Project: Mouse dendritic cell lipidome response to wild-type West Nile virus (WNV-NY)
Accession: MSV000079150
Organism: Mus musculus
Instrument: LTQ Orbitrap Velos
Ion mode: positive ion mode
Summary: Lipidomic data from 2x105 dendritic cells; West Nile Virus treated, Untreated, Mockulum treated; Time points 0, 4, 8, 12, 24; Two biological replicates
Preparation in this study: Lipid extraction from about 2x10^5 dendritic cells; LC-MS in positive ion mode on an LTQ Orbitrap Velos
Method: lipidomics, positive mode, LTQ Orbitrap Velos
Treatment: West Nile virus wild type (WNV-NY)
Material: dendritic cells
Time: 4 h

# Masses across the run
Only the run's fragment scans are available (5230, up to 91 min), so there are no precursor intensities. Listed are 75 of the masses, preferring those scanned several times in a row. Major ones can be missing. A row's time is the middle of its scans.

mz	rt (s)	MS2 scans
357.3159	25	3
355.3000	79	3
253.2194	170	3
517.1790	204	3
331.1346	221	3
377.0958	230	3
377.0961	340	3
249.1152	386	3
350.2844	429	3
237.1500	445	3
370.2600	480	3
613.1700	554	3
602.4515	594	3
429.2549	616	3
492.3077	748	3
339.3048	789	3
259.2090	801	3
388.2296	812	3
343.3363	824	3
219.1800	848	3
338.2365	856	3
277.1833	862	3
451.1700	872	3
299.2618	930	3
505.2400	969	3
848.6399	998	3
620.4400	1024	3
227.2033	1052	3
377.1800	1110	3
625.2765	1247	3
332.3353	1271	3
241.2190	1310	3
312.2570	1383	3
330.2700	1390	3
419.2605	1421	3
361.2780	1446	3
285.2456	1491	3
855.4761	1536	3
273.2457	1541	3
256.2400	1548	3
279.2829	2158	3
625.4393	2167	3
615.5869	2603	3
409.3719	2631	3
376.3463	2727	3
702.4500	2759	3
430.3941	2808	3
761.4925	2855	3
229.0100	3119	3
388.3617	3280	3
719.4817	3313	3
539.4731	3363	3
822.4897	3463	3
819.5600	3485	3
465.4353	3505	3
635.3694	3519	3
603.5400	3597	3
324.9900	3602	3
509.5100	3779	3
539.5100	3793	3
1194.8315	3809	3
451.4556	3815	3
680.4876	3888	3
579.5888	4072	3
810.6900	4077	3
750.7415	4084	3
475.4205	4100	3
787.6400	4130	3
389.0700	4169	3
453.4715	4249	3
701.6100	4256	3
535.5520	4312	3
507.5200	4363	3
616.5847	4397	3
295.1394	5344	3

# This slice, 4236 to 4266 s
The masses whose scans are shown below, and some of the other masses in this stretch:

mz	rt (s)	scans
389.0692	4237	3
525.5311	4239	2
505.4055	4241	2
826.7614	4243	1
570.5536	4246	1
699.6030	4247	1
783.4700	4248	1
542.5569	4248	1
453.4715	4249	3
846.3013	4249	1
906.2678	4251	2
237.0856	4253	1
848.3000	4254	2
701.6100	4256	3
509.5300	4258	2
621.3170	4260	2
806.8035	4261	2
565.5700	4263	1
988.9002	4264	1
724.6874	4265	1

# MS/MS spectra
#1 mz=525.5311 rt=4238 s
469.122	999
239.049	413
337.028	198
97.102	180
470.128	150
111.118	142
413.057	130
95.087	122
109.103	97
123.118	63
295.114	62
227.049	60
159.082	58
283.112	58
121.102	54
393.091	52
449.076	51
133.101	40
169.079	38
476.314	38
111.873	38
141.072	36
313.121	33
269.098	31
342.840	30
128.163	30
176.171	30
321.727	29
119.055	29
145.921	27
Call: Ion formula C34H69O3+; adduct and structure open. A better scan would help confirm this.

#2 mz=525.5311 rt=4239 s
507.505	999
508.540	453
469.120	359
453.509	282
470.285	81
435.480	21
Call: Tentative composition C34H69O3+. A better scan would help confirm this. Some main peaks are unassigned, so the spectrum may be mixed.

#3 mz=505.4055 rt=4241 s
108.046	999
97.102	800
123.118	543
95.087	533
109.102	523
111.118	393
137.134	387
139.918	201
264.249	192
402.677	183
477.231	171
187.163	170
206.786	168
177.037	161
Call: By mass alone: 111.118 C8H15+, 97.102 C7H13+. Ranked ion formulas (unconfirmed): C30H53N2O4+ 0.14. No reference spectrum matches.

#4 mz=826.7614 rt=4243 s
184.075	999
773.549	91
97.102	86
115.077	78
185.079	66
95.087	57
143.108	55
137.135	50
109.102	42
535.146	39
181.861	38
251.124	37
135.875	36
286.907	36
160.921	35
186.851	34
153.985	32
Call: By mass alone: 137.135 C10H17+, 97.102 C7H13+. No confident formula. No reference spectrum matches.

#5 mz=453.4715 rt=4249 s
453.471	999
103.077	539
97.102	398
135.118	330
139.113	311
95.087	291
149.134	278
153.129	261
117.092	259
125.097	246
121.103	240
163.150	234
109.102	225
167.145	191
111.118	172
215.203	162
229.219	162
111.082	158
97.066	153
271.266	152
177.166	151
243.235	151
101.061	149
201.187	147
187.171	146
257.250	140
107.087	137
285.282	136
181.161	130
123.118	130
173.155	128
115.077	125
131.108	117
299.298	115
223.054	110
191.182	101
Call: Tentatively methyl nonacosanoate, CCCCCCCCCCCCCCCCCCCCCCCCCCCCC(=O)OC or a related isomer (C30H60O2, [M+H]+). Class: Fatty Acyls.
Assigned peaks:
- 453.471 = C30H61O2+ (precursor)
- 299.298 = C19H39O2+
- 285.282 = C18H37O2+
- 271.266 = C17H35O2+
- 257.250 = C16H33O2+
- 243.235 = C15H31O2+
- 229.219 = C14H29O2+
- 215.203 = C13H27O2+
- 201.187 = C12H25O2+
- 191.182 = C14H23+
- 187.171 = C11H23O2+
- 181.161 = C12H21O+
- 177.166 = C13H21+
- 173.155 = C10H21O2+
- 167.145 = C11H19O+
- 163.150 = C12H19+
- 153.129 = C10H17O+
- 149.134 = C11H17+
- 139.113 = C9H15O+
- 135.118 = C10H15+
- 131.108 = C7H15O2+
- 125.097 = C8H13O+
- 123.118 = C9H15+
- 121.103 = C9H13+
- 117.092 = C6H13O2+
- 115.077 = C6H11O2+
- 111.118 = C8H15+
- 111.082 = C7H11O+
- 109.102 = C8H13+
- 107.087 = C8H11+
- 103.077 = C5H11O2+
- 101.061 = C5H9O2+
- 97.102 = C7H13+
- 97.066 = C6H9O+
- 95.087 = C7H11+
Possible structures for C30H60O2 [M+H]+ (probability):
- methyl nonacosanoate, CCCCCCCCCCCCCCCCCCCCCCCCCCCCC(=O)OC: 37%
- ethyl octacosanoate, CCCCCCCCCCCCCCCCCCCCCCCCCCCC(=O)OCC: 6%
- Octyl docosanoate, CCCCCCCCCCCCCCCCCCCCCC(=O)OCCCCCCCC: 4%
- not listed: 53%

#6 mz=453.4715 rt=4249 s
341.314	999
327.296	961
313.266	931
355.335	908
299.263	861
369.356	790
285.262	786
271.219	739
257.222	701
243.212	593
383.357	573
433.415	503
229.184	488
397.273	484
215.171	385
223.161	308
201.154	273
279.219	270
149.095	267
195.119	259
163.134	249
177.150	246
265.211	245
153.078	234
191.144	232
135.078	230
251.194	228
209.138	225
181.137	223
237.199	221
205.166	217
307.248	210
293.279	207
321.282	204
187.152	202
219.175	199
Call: Tentative composition C30H61O2+. A better scan would help confirm this. Some main peaks are unassigned, so the spectrum may be mixed.

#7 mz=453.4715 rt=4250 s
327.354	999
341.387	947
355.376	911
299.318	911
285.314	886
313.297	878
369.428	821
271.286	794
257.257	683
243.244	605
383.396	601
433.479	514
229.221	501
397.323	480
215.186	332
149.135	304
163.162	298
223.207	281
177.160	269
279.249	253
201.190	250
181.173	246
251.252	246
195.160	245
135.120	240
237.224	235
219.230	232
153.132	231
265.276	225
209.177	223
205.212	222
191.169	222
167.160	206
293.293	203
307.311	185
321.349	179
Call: Tentative composition C30H61O2+. A better scan would help confirm this. Some main peaks are unassigned, so the spectrum may be mixed.

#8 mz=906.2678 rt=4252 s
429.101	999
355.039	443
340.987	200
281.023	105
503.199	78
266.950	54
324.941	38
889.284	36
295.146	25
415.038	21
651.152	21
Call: Likely siloxane background ion. A better scan would help confirm this.

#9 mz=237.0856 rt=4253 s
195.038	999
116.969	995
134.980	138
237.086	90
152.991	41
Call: Probably not a sample metabolite as such: calcium adduct ion, CaC8H21O3S+.

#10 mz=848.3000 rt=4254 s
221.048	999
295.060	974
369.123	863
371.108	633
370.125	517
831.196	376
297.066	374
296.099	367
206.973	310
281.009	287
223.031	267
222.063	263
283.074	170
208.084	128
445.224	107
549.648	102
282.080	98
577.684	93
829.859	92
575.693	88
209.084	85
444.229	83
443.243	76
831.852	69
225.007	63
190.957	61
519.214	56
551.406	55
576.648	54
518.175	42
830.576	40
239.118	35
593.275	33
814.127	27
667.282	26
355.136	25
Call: Likely siloxane background ion. A better scan would help confirm this.

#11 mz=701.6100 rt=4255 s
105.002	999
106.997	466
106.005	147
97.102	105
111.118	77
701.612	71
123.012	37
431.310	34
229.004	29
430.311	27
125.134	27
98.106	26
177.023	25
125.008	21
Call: Tentative composition C43H82NaO5+. This ion alone may not settle the call. Some main peaks are unassigned, so the spectrum may be mixed.

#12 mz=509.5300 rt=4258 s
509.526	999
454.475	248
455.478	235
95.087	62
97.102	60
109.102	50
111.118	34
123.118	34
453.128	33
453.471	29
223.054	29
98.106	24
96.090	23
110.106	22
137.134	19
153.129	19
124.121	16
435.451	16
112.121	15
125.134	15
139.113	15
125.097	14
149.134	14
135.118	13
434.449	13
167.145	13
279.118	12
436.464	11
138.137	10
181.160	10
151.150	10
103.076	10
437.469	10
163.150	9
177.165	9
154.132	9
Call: Neutral losses: C4H8 to 453.471. By mass alone: 125.134 C9H17+, 111.118 C8H15+, 97.102 C7H13+. No confident formula. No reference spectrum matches.

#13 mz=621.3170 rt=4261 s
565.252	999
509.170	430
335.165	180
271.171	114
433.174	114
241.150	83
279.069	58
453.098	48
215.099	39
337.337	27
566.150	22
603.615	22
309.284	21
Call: Ion C33H51O7P2+, likely [M+H]+ of C33H50O7P2; structure open. Class: Benzene and substituted derivatives. A better scan would help confirm this.
Assigned peaks:
- 565.252 = C29H43O7P2+ loss of C4H8
- 433.174 = C23H31O4P2+
Possible structures for C33H50O7P2 [M+H]+ (probability):
- CC(C)(C)c1ccc(OP2OCC3(CO2)COP(=O)(Oc2ccc(C(C)(C)C)cc2C(C)(C)C)OC3)c(C(C)(C)C)c1: 29%
- CC(C)(C)c1ccc(OP2(=O)OCC3(CO2)COP(=O)(c2ccc(C(C)(C)C)cc2C(C)(C)C)OC3)c(C(C)(C)C)c1 (in silico): 3%
- not listed: 68%

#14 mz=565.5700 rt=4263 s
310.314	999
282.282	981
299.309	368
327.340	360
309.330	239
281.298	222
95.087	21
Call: Likely N-[2-(hexadecanoylamino)ethyl]octadecanamide, CCCCCCCCCCCCCCCCCC(=O)NCCNC(=O)CCCCCCCCCCCCCCC or a close isomer (C36H72N2O2, [M+H]+). Class: Fatty Acyls.
Assigned peaks:
- 327.340 = C20H43N2O+
- 310.314 = C20H40NO+
- 309.330 = C20H41N2+
- 299.309 = C18H39N2O+
- 282.282 = C18H36NO+
- 281.298 = C18H37N2+

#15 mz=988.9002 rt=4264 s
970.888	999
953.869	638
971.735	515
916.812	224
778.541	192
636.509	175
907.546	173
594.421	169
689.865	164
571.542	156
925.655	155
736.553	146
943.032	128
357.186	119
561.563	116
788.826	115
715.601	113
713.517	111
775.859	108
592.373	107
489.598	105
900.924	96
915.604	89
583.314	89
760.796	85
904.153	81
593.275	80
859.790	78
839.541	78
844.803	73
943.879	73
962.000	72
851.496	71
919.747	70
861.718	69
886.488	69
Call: Neutral losses: H2O to 970.888, H2O + NH3 to 953.869. No confident formula. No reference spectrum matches.

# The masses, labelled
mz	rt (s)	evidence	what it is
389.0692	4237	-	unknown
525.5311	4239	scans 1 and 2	probably C34H69O3+
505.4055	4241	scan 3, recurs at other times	unknown (perhaps background, or a peak's tail)
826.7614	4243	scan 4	unknown
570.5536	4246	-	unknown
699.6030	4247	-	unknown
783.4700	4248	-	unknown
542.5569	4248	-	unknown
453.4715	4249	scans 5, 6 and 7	tentatively methyl nonacosanoate or an isomer, C30H60O2 [M+H]+
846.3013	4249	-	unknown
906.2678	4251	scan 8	probably a siloxane background ion
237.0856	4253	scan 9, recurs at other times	probably a calcium adduct ion (perhaps background, or a peak's tail)
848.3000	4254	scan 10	probably a siloxane background ion
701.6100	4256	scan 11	tentatively C43H82NaO5+ (the spectrum may be mixed)
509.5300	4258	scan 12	unknown
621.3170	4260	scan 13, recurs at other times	probably C33H50O7P2 [M+H]+ (perhaps background, or a peak's tail)
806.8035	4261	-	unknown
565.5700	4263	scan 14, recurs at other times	likely N-[2-(hexadecanoylamino)ethyl]octadecanamide or an isomer, C36H72N2O2 [M+H]+, usually a lab contaminant (perhaps background, or a peak's tail)
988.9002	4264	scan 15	unknown
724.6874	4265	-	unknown